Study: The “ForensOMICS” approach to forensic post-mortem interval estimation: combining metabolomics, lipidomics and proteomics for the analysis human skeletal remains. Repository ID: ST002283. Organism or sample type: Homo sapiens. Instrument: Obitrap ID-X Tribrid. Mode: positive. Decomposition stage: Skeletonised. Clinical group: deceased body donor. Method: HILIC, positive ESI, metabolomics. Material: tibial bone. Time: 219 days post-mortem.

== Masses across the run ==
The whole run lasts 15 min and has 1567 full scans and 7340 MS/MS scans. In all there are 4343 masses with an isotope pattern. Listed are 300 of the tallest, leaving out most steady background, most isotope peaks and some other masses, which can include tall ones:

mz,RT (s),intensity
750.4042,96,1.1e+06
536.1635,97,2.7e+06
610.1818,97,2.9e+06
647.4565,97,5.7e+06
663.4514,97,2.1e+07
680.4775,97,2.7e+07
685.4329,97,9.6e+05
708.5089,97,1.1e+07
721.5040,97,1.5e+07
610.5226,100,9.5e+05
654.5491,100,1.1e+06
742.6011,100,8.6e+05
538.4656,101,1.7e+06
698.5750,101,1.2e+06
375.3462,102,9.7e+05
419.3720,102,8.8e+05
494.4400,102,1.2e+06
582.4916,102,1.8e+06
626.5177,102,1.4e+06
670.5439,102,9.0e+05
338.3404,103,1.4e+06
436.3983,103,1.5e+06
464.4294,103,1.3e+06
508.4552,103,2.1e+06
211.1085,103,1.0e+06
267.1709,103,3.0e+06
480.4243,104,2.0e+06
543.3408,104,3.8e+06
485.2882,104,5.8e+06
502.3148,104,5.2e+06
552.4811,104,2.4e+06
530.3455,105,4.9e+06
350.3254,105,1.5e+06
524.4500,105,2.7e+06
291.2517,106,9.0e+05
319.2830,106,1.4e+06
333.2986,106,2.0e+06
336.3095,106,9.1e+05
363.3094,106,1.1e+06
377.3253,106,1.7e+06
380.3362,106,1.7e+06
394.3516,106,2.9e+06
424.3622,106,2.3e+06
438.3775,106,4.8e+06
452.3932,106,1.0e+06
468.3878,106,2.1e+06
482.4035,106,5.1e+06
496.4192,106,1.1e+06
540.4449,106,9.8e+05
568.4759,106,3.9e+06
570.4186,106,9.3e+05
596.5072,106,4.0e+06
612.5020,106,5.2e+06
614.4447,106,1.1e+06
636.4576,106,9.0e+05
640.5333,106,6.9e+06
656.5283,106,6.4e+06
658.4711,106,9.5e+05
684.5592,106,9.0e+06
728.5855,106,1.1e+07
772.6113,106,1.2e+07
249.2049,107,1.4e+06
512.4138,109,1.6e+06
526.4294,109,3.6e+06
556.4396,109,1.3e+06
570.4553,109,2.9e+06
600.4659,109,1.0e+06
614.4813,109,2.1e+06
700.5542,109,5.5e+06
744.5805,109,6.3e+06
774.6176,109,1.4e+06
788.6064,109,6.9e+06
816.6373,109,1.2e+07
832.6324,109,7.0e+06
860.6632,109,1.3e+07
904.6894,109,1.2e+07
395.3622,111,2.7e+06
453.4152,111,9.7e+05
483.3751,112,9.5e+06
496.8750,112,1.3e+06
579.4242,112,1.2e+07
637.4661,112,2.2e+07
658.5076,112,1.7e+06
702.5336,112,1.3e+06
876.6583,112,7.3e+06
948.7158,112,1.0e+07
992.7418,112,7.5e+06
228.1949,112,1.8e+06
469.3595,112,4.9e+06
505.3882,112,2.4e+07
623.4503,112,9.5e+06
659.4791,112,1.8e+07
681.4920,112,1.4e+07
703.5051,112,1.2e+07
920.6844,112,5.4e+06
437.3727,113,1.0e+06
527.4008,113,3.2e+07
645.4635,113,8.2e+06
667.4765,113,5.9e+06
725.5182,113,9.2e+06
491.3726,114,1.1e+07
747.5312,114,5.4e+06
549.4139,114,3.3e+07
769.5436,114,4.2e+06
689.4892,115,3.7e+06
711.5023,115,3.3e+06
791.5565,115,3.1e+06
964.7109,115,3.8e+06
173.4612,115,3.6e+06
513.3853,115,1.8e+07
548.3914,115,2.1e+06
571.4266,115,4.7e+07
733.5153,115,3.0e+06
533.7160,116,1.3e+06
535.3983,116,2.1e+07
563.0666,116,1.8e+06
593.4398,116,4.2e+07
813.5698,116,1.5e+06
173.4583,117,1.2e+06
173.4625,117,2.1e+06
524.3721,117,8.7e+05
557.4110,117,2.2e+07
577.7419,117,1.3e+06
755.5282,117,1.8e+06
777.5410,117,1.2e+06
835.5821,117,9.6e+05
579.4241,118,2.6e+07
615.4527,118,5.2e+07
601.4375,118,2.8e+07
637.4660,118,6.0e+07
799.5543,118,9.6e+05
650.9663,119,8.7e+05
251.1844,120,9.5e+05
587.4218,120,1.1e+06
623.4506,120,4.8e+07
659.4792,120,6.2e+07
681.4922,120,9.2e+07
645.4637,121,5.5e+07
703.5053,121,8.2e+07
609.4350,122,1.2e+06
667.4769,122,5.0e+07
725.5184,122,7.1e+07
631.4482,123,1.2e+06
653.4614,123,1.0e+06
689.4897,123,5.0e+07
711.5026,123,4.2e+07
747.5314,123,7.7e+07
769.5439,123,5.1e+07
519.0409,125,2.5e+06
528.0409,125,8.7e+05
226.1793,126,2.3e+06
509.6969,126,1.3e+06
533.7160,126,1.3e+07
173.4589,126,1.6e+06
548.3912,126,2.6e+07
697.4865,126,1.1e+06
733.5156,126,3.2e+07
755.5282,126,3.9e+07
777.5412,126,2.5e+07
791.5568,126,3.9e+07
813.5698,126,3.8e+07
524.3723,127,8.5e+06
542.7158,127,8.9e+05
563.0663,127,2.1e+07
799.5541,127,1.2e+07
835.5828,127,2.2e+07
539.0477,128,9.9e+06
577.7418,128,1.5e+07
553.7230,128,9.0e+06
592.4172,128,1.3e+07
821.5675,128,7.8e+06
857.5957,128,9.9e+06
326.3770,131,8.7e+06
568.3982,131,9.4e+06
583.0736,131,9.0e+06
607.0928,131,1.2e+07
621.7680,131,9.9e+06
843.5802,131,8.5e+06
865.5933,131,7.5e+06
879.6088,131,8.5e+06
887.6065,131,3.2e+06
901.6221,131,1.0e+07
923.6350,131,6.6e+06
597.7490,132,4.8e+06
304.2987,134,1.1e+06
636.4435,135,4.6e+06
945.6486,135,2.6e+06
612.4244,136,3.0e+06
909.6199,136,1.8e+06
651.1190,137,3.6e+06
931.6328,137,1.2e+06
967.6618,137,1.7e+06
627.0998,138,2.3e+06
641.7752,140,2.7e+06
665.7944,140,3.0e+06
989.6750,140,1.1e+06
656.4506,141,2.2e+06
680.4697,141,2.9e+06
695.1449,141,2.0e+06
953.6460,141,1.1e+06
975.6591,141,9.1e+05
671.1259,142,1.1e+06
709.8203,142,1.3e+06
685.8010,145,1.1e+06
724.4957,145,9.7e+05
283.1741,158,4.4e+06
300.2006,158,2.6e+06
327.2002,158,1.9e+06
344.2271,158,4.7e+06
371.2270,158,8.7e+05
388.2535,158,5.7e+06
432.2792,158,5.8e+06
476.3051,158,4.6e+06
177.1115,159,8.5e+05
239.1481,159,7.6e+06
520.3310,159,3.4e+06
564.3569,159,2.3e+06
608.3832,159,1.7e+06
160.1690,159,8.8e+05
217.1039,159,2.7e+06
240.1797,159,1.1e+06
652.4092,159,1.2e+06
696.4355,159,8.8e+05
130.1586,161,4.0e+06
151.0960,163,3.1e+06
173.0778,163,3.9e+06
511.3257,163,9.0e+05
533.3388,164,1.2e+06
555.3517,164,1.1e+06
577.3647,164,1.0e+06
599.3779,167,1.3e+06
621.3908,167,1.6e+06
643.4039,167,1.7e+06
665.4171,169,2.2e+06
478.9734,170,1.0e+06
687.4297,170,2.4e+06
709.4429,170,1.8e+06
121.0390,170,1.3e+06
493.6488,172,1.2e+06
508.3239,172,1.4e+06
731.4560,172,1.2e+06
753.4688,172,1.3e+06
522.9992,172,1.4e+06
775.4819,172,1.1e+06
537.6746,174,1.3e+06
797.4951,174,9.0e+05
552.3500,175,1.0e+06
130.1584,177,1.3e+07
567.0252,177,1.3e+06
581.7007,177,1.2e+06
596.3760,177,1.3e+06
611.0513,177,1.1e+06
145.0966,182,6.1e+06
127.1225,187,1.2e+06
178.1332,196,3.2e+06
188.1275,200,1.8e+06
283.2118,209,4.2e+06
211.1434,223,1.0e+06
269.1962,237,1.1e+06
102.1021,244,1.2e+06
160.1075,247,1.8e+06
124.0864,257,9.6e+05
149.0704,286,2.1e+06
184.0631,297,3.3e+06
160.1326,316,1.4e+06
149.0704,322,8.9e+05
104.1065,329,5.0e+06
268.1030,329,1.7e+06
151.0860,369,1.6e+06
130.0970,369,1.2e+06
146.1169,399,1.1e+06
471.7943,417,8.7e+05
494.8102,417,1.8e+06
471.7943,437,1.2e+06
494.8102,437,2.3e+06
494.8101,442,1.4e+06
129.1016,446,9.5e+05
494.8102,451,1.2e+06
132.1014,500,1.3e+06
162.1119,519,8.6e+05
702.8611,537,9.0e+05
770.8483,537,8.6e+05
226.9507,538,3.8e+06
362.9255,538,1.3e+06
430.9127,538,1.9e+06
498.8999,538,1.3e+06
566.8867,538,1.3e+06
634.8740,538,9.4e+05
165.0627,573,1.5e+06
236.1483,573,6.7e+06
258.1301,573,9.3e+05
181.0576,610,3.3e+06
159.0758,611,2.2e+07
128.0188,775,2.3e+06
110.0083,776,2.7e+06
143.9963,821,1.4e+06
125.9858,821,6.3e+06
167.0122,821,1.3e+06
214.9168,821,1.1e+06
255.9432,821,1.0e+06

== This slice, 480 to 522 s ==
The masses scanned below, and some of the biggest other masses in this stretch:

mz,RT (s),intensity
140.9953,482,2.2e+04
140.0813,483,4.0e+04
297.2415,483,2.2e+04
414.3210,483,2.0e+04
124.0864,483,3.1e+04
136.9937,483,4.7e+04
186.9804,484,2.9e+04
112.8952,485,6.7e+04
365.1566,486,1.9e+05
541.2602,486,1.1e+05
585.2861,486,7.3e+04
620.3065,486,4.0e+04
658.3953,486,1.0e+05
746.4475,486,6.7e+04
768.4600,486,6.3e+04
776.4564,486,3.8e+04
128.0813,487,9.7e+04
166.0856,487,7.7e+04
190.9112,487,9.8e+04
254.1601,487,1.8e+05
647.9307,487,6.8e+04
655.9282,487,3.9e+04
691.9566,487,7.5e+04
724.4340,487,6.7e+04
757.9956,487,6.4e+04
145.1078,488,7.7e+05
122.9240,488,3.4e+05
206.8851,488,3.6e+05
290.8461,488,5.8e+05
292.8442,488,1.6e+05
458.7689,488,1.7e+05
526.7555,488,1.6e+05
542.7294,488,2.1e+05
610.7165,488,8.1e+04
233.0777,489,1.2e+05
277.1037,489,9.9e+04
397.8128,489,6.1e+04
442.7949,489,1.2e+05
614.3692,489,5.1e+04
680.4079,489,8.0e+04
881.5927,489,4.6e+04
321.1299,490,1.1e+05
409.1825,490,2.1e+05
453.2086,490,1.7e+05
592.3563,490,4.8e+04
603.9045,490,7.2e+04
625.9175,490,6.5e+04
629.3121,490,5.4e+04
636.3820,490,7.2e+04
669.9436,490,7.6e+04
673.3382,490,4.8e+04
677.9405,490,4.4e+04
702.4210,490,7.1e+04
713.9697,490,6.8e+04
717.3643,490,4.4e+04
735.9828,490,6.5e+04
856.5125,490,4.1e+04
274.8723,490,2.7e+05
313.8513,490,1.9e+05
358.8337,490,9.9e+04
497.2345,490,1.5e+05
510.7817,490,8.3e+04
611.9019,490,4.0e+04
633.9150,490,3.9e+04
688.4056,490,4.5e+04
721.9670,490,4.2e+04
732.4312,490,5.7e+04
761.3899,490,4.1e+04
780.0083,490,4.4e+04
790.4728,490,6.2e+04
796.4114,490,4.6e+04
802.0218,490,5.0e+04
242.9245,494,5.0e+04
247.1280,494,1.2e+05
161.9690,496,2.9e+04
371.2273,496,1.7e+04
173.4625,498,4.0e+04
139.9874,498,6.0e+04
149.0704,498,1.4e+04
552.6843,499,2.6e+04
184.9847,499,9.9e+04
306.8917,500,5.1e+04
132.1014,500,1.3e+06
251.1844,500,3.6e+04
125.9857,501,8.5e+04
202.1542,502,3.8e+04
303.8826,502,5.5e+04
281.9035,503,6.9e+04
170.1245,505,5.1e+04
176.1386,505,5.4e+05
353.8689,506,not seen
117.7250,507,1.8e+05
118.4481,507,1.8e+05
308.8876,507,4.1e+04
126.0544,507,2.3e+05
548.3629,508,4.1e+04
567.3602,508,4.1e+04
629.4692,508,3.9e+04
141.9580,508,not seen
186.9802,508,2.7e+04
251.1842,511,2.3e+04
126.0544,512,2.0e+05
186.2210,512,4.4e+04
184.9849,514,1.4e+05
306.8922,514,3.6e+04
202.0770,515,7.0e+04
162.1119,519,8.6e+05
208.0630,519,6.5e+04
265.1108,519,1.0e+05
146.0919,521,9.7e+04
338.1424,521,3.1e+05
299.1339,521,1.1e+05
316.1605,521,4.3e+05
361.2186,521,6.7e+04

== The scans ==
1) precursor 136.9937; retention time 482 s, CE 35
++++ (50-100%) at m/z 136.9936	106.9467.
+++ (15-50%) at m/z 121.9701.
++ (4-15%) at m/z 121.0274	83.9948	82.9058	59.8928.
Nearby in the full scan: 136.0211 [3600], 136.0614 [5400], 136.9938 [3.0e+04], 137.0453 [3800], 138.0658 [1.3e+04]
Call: Likely inorganic or metal-containing ion.

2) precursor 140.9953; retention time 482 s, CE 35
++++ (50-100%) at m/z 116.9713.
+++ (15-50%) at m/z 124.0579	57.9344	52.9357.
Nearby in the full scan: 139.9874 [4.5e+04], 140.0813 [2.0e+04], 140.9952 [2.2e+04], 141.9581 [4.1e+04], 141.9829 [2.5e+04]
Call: Likely inorganic or metal-containing ion. The spectrum may be mixed.

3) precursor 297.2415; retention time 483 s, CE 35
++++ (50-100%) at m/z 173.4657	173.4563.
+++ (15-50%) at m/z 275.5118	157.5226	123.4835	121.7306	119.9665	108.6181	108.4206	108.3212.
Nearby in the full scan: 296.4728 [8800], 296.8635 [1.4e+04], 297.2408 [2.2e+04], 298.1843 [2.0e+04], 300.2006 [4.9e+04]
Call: Ion formula C18H33O3+; adduct and structure open. A better scan would help confirm this. Some main peaks are unassigned, so the spectrum may be mixed.

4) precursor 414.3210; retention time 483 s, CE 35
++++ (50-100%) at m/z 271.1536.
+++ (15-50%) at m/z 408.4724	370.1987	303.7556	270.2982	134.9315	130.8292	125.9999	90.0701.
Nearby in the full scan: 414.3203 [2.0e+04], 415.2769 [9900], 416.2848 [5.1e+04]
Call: Best ion formula, uncertain: C23H44NO5+. A better scan would help confirm this. Some main peaks are unassigned, so the spectrum may be mixed.

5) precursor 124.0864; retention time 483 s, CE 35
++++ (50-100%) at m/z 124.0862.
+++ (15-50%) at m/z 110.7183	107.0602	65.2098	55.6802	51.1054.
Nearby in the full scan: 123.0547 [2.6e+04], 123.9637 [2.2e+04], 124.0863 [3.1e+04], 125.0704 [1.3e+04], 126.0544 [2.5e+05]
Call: Ion formula C6H10N3+; adduct and structure open. A better scan would help confirm this.

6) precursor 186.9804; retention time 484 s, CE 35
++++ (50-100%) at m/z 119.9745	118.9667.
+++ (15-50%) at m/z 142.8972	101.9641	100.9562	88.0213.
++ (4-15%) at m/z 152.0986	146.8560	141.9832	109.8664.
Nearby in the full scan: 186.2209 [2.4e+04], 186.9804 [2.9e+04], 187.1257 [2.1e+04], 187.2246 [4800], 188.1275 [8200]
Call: Likely inorganic or metal-containing ion.

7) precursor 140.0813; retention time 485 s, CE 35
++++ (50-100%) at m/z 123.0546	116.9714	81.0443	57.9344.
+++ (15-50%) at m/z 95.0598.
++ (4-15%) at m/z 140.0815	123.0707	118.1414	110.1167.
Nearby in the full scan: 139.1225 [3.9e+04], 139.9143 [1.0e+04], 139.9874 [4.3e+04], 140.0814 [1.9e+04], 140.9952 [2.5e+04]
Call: Ion C6H10N3O+, likely [M+H]+ of C6H9N3O; structure open. Some main peaks are unassigned, so the spectrum may be mixed. The spectrum may be mixed.

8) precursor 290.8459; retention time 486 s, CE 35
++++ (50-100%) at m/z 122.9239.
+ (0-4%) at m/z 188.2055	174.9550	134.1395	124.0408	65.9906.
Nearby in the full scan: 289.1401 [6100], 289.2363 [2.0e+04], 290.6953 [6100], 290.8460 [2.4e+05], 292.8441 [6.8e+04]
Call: Likely inorganic or metal-containing ion.

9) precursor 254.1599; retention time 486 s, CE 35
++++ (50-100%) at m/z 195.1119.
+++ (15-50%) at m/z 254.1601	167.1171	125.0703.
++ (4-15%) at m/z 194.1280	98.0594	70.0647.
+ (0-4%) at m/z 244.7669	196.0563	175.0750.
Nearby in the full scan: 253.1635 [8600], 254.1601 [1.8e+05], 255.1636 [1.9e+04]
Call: [M+H]+ of C11H19N5O2; a weak lead is Verpacamide A, NC(N)=NCCCC1NC(=O)C2CCCN2C1=O or something close to it.
Annotated peaks:
  70.0647 = C4H8N+
  98.0594 = C5H8NO+
  125.0703 = C6H9N2O+
  167.1171 = C9H15N2O+ (loss of C2H5N3O)
  194.1280 = C10H16N3O+ (loss of CH4N2O)
  195.1119 = C10H15N2O2+ (loss of CH5N3)
  254.1601 = C11H20N5O2+ precursor

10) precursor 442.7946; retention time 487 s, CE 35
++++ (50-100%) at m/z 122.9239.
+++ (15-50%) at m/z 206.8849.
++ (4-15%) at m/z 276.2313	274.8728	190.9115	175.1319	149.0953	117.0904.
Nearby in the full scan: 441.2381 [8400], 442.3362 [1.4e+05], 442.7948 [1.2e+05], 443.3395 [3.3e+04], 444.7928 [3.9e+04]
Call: Likely inorganic or metal-containing ion. A better scan would help confirm this. The spectrum may be mixed.

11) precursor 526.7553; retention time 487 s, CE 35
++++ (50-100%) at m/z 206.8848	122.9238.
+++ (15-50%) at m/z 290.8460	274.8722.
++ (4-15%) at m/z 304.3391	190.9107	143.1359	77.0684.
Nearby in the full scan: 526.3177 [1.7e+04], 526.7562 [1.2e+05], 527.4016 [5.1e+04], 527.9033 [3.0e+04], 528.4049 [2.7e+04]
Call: Likely inorganic or metal-containing ion.

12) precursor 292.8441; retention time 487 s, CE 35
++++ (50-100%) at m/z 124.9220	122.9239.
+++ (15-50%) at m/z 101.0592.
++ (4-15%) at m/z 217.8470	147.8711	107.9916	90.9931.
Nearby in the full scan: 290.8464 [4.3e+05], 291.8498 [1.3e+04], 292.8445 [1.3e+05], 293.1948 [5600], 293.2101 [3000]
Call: Likely inorganic or metal-containing ion.

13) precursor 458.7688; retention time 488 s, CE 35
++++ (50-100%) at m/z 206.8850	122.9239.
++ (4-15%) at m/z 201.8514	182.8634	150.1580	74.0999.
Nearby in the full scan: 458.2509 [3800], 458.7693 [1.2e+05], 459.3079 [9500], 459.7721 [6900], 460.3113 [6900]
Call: Likely inorganic or metal-containing ion.

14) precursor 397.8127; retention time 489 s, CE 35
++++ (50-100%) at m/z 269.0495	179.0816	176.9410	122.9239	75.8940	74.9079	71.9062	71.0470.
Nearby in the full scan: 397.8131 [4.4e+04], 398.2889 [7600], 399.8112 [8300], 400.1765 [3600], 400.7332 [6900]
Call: Likely inorganic or metal-containing ion.

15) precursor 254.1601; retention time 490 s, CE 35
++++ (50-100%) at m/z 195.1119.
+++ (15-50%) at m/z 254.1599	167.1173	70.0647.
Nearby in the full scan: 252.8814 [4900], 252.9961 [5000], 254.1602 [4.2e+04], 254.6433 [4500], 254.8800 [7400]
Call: Ion C11H20N5O2+, likely [M+H]+ of C11H19N5O2; structure open. Class: Carboxylic acids and derivatives.
Annotated peaks:
  70.0647 = C4H8N+
  167.1173 = C9H15N2O+ (loss of C2H5N3O)
  195.1119 = C10H15N2O2+ (loss of CH5N3)
  254.1599 = C11H20N5O2+ precursor
Structure candidates for C11H19N5O2 [M+H]+, most likely first:
  Verpacamide A, NC(N)=NCCCC1NC(=O)C2CCCN2C1=O (0.48)
  none of these (0.52)

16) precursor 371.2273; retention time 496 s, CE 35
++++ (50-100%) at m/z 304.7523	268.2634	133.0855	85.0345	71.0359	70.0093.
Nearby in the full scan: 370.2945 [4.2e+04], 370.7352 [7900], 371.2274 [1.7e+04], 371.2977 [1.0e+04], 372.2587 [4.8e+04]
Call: Ion formula C17H31N4O5+; adduct and structure open. A better scan would help confirm this. Some main peaks are unassigned, so the spectrum may be mixed. The spectrum may be mixed.

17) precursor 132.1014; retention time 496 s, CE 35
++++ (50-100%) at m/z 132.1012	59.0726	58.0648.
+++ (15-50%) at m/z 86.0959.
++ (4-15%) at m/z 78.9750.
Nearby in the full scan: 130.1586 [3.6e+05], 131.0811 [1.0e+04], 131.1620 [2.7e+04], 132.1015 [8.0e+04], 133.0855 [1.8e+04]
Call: Ion formula C6H14NO2+; adduct and structure open.
Annotated peaks:
  58.0648 = C3H8N+ (loss of C3H6O2)
  86.0959 = C5H12N+ (loss of CH2O2)
  132.1012 = C6H14NO2+ precursor
Structure candidates for C6H13NO2 [M+H]+, most likely first:
  Alanine betaine, CC(C(=O)[O-])[N+](C)(C)C (0.27)
  none of these (0.73)

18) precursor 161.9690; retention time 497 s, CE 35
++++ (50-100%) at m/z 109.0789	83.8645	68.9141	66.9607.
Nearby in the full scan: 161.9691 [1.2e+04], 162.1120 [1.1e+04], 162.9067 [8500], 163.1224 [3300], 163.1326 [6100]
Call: Likely inorganic or metal-containing ion.

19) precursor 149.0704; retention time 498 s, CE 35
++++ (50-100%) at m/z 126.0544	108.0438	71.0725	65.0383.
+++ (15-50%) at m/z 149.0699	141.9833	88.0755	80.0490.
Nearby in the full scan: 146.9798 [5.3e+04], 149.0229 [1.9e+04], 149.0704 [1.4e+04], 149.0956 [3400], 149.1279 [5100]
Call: Ion formula C8H9N2O+; adduct and structure open.
Annotated peaks:
  65.0383 = C5H5+ (loss of C3H4N2O)
  80.0490 = C5H6N+ (loss of C3H3NO)
  108.0438 = C6H6NO+ (loss of C2H3N)
  149.0699 = C8H9N2O+ precursor

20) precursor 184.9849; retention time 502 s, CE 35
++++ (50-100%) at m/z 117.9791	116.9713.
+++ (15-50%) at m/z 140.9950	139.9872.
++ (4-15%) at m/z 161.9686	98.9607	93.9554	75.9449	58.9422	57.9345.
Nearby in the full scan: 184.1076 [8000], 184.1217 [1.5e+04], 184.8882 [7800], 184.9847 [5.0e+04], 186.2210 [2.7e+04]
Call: Likely inorganic or metal-containing ion.

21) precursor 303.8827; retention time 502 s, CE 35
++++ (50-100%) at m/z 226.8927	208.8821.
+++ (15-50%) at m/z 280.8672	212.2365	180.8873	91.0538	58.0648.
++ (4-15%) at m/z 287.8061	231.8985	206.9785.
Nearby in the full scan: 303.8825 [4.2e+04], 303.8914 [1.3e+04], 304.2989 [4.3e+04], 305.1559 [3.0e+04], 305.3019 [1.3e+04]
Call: Likely inorganic or metal-containing ion. The spectrum may be mixed.

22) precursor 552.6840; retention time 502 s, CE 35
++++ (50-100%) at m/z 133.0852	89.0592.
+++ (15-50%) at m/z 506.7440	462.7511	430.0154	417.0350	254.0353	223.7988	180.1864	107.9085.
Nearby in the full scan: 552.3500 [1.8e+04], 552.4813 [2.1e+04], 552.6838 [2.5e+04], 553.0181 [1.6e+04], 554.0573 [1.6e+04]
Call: No confident match or formula. The spectrum may be mixed.

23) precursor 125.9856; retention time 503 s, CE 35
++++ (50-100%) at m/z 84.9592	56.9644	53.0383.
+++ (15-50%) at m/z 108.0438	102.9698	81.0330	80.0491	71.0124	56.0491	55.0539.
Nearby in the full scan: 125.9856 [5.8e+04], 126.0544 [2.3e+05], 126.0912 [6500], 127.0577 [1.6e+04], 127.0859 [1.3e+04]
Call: No confident match or formula. The spectrum may be mixed.

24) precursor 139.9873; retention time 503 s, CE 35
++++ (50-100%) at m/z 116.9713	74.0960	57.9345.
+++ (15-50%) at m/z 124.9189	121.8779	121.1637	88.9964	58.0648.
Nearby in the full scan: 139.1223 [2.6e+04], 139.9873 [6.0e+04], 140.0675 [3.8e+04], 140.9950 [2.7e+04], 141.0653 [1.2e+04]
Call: Likely inorganic or metal-containing ion. A better scan would help confirm this.

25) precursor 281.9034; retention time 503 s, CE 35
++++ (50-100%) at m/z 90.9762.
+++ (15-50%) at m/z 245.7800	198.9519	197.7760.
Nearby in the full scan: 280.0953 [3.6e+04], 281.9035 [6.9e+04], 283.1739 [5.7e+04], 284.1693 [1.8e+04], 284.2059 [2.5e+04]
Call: Likely inorganic or metal-containing ion.

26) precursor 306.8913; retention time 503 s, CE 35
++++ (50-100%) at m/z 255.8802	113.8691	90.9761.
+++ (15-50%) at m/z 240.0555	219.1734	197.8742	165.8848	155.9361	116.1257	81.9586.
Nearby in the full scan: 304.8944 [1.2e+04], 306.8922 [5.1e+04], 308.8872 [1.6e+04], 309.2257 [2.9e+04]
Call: Likely inorganic or metal-containing ion.

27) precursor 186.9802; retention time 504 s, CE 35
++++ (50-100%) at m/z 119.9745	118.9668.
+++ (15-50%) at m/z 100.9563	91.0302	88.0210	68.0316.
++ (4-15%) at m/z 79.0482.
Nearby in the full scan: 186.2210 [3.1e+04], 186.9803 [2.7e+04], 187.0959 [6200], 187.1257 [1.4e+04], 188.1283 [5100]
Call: Likely inorganic or metal-containing ion.

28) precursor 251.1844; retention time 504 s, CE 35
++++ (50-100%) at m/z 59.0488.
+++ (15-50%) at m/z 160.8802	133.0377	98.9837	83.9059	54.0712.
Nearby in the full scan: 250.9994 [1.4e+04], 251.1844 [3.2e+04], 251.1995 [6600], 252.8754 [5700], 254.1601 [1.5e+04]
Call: Best ion formula, uncertain: C12H27O5+.
Annotated peaks:
  59.0488 = C3H7O+
Structure candidates for C12H26O5 [M+H]+, most likely first:
  Tetrapropylene glycol, CC(O)COC(C)COC(C)COC(C)CO (0.20)
  none of these (0.80)

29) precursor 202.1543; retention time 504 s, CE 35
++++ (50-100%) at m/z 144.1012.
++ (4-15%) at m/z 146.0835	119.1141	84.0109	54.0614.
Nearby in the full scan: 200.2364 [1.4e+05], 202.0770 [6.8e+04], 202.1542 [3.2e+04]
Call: Ion C9H20N3O2+, likely [M+H]+ of C9H19N3O2; structure open. The spectrum may be mixed.
Annotated peaks:
  144.1012 = C7H14NO2+ (loss of C2H6N2)

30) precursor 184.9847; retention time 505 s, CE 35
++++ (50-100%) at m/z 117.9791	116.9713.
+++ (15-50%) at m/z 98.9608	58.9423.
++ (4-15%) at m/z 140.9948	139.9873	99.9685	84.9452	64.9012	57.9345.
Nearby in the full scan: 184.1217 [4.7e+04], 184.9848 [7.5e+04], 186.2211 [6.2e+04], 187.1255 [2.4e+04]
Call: Likely inorganic or metal-containing ion.

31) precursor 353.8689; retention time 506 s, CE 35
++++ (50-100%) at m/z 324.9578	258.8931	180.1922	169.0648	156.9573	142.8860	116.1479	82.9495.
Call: Likely inorganic or metal-containing ion.

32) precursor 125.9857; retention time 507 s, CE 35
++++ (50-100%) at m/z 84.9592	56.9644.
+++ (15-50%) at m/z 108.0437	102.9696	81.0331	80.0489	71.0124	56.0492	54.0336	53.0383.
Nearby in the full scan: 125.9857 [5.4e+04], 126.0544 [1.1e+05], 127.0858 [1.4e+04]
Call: Not annotated. The spectrum may be mixed.

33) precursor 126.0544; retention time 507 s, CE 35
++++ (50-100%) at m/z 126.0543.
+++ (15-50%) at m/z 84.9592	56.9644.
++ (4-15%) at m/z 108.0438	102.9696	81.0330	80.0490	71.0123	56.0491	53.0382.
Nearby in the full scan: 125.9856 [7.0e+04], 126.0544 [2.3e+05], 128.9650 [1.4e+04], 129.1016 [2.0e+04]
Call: Ion C6H8NO2+, likely [M+H]+ of C6H7NO2; structure open.
Annotated peaks:
  53.0382 = C4H5+ (loss of C2H3NO2)
  56.0491 = C3H6N+ (loss of C3H2O2)
  71.0123 = C3H3O2+ (loss of C3H5N)
  80.0490 = C5H6N+ (loss of CH2O2)
  81.0330 = C5H5O+ (loss of CH3NO)
  108.0438 = C6H6NO+ (loss of H2O)
  126.0543 = C6H8NO2+ precursor
Structure candidates for C6H7NO2 [M+H]+, most likely first:
  7-methyl-4H-1,4-oxazepin-5-one, CC1=CC(=O)NC=CO1 (0.09)
  2-methyl-4H-1,4-oxazepin-5-one, CC1=CNC(=O)C=CO1 (0.06)
  Cc1occc(=O)c1N (in silico) (0.04)
  2-methyl-1,4-oxazepin-6-ol, CC1=CN=CC(O)=CO1 (0.03)
  Cc1c(N)occc1=O (in silico) (0.03)
  none of these (0.75)

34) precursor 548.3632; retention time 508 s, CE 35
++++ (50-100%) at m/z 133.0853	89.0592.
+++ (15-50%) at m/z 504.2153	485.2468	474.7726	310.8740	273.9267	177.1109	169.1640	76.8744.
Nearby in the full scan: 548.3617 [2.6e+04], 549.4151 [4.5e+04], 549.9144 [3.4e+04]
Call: No confident match or formula.

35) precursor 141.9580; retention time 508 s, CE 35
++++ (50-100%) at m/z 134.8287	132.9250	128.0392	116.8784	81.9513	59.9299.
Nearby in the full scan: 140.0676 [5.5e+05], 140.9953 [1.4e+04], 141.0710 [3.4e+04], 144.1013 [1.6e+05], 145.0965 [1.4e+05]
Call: Likely inorganic or metal-containing ion.

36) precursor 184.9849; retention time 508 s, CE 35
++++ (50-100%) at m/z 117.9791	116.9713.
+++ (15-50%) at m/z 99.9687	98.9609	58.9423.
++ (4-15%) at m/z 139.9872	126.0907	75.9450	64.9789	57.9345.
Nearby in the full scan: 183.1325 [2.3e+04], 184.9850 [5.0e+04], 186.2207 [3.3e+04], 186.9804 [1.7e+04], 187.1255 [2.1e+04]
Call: Likely inorganic or metal-containing ion.

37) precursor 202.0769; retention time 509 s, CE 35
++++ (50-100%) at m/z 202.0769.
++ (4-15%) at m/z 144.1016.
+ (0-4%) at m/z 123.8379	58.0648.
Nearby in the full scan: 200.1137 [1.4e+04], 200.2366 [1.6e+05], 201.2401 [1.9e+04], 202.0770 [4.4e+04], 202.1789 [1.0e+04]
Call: Best ion formula, uncertain: C2H12N5O6+. May be an in-source fragment.

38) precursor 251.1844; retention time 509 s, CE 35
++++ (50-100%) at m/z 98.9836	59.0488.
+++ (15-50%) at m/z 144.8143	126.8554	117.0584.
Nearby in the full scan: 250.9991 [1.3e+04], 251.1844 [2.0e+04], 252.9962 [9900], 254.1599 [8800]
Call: Best ion formula, uncertain: C12H27O5+. Some main peaks are unassigned, so the spectrum may be mixed.

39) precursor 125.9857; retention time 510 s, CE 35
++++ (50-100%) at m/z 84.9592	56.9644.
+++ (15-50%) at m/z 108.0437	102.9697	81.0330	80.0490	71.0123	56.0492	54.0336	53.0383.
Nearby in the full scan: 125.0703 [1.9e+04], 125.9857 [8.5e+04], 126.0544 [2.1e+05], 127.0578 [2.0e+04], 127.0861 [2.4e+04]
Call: No confident match or formula. The spectrum may be mixed.

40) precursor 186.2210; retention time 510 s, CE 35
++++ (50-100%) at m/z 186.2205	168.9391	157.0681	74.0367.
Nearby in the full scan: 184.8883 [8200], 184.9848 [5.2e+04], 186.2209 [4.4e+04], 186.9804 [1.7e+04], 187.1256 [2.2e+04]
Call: Best ion formula, uncertain: C12H28N+. Some main peaks are unassigned, so the spectrum may be mixed.

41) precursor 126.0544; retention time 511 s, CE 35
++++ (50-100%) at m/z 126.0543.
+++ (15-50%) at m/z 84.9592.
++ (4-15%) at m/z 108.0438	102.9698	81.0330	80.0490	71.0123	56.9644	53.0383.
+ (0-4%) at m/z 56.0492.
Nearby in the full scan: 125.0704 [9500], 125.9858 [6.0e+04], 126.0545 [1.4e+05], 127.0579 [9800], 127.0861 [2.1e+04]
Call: Ion C6H8NO2+, likely [M+H]+ of C6H7NO2; structure open.
Annotated peaks:
  53.0383 = C4H5+ (loss of C2H3NO2)
  56.0492 = C3H6N+ (loss of C3H2O2)
  71.0123 = C3H3O2+ (loss of C3H5N)
  80.0490 = C5H6N+ (loss of CH2O2)
  81.0330 = C5H5O+ (loss of CH3NO)
  108.0438 = C6H6NO+ (loss of H2O)
  126.0543 = C6H8NO2+ precursor
Structure candidates for C6H7NO2 [M+H]+, most likely first:
  7-methyl-4H-1,4-oxazepin-5-one, CC1=CC(=O)NC=CO1 (0.09)
  2-methyl-4H-1,4-oxazepin-5-one, CC1=CNC(=O)C=CO1 (0.06)
  Cc1occc(=O)c1N (in silico) (0.04)
  2-methyl-1,4-oxazepin-6-ol, CC1=CN=CC(O)=CO1 (0.03)
  Cc1c(N)occc1=O (in silico) (0.03)
  none of these (0.75)

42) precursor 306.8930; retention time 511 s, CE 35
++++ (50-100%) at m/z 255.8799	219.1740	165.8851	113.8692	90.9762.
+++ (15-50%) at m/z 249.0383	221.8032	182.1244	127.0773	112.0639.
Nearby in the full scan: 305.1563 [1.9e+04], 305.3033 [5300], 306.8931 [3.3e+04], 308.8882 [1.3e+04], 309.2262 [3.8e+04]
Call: Likely inorganic or metal-containing ion.

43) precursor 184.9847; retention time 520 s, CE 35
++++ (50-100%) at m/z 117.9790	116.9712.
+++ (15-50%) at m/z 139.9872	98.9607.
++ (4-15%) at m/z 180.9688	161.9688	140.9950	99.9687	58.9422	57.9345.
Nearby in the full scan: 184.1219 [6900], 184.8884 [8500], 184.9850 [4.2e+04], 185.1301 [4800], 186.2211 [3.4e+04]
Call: Likely inorganic or metal-containing ion.

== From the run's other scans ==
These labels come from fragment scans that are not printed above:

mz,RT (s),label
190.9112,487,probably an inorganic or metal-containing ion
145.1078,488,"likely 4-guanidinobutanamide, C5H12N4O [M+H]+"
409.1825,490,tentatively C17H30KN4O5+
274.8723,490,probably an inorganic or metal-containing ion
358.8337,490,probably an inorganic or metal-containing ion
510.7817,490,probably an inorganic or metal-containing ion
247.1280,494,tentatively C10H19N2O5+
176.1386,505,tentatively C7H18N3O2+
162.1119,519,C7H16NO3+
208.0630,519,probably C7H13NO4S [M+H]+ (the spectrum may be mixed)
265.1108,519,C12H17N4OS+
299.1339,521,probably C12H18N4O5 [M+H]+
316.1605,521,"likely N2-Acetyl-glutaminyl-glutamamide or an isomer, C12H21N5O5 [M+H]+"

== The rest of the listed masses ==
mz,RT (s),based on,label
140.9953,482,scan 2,probably an inorganic or metal-containing ion
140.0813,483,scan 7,probably C6H9N3O [M+H]+ (the spectrum may be mixed)
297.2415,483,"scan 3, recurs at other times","probably C18H33O3+ (the spectrum may be mixed) (perhaps background, or a peak's tail)"
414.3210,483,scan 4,tentatively C23H44NO5+ (the spectrum may be mixed)
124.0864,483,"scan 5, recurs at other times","probably C6H10N3+ (perhaps background, or a peak's tail)"
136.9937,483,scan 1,probably an inorganic or metal-containing ion
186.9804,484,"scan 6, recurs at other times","probably an inorganic or metal-containing ion (perhaps background, or a peak's tail)"
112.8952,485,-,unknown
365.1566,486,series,"probably a PEG-type polymer or detergent, in a series 44.026 Da apart in neutral mass"
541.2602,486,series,"probably a PEG-type polymer or detergent, in a series 44.026 Da apart in neutral mass"
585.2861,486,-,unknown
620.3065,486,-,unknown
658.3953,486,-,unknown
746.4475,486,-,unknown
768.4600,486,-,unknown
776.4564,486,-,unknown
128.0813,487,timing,probably [M+H-NH3]+ of the molecule that gives 145.1078 (likely 4-guanidinobutanamide)
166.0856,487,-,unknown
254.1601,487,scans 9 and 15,"tentatively Verpacamide A or an isomer, C11H19N5O2 [M+H]+"
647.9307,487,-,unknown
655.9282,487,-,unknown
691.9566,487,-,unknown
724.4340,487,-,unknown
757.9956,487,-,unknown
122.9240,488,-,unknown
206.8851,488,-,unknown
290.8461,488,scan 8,probably an inorganic or metal-containing ion
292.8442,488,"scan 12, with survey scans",probably an isotope peak of 290.8461
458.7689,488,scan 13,probably an inorganic or metal-containing ion
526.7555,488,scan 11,probably an inorganic or metal-containing ion
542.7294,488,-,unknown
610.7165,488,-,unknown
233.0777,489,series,"probably a PEG-type polymer or detergent, in a series 44.026 Da apart in neutral mass"
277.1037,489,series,"probably a PEG-type polymer or detergent, in a series 44.026 Da apart in neutral mass"
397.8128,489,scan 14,probably an inorganic or metal-containing ion
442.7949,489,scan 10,probably an inorganic or metal-containing ion
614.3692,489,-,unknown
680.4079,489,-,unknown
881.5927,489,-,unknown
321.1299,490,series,"probably a PEG-type polymer or detergent, in a series 44.026 Da apart in neutral mass"
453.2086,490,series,"probably a PEG-type polymer or detergent, in a series 44.026 Da apart in neutral mass"
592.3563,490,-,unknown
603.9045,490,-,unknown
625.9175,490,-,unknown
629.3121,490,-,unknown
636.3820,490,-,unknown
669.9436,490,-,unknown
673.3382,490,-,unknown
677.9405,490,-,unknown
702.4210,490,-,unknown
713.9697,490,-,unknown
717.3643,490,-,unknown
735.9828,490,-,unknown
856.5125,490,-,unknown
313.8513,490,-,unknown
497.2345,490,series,"probably a PEG-type polymer or detergent, in a series 44.026 Da apart in neutral mass"
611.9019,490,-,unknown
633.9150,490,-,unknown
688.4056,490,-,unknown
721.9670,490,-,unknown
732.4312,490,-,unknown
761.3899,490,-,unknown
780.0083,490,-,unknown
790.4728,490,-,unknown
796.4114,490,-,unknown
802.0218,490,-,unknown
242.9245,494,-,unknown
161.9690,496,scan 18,probably an inorganic or metal-containing ion
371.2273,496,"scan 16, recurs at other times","probably C17H31N4O5+ (the spectrum may be mixed) (perhaps background, or a peak's tail)"
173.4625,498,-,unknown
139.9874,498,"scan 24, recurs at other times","probably an inorganic or metal-containing ion (perhaps background, or a peak's tail)"
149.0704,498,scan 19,C8H9N2O+
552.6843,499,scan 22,unknown
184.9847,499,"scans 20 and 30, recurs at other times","probably an inorganic or metal-containing ion (perhaps background, or a peak's tail)"
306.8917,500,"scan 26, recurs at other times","probably an inorganic or metal-containing ion (perhaps background, or a peak's tail)"
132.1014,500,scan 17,C6H14NO2+
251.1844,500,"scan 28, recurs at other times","tentatively C12H27O5+ (perhaps background, or a peak's tail)"
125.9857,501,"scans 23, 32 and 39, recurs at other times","unknown (perhaps background, or a peak's tail)"
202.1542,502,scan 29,probably C9H19N3O2 [M+H]+ (the spectrum may be mixed)
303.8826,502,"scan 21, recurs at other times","probably an inorganic or metal-containing ion (perhaps background, or a peak's tail)"
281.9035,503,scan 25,probably an inorganic or metal-containing ion
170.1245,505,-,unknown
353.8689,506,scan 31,"probably an inorganic or metal-containing ion (not in the survey scan, so doubtful)"
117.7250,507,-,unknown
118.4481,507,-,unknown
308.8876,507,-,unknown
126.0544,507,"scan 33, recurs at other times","probably C6H7NO2 [M+H]+ (perhaps background, or a peak's tail)"
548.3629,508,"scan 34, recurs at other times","unknown (perhaps background, or a peak's tail)"
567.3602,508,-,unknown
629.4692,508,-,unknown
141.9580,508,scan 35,"probably an inorganic or metal-containing ion (not in the survey scan, so doubtful)"
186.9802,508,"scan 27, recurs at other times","probably an inorganic or metal-containing ion (perhaps background, or a peak's tail)"
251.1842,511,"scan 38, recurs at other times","tentatively C12H27O5+ (the spectrum may be mixed) (perhaps background, or a peak's tail)"
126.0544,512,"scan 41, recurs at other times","probably C6H7NO2 [M+H]+ (perhaps background, or a peak's tail)"
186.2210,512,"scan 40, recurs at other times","tentatively C12H28N+ (the spectrum may be mixed) (perhaps background, or a peak's tail)"
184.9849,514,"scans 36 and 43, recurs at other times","probably an inorganic or metal-containing ion (perhaps background, or a peak's tail)"
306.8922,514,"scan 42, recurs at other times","probably an inorganic or metal-containing ion (perhaps background, or a peak's tail)"
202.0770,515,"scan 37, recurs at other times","tentatively C2H12N5O6+ (perhaps background, or a peak's tail)"
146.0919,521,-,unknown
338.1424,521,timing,probably [M+Na]+ of the molecule that gives 316.1605 (likely N2-Acetyl-glutaminyl-glutamamide or an isomer)
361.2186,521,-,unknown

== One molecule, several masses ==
- At 488 s, 2 masses probably come from one molecule, likely 4-guanidinobutanamide (C5H12N4O): 145.1078 [M+H]+ and 128.0813 [M+H-NH3]+.
- At 521 s, 2 masses probably come from one molecule, likely N2-Acetyl-glutaminyl-glutamamide or an isomer (C12H21N5O5): 316.1605 [M+H]+ and 338.1424 [M+Na]+.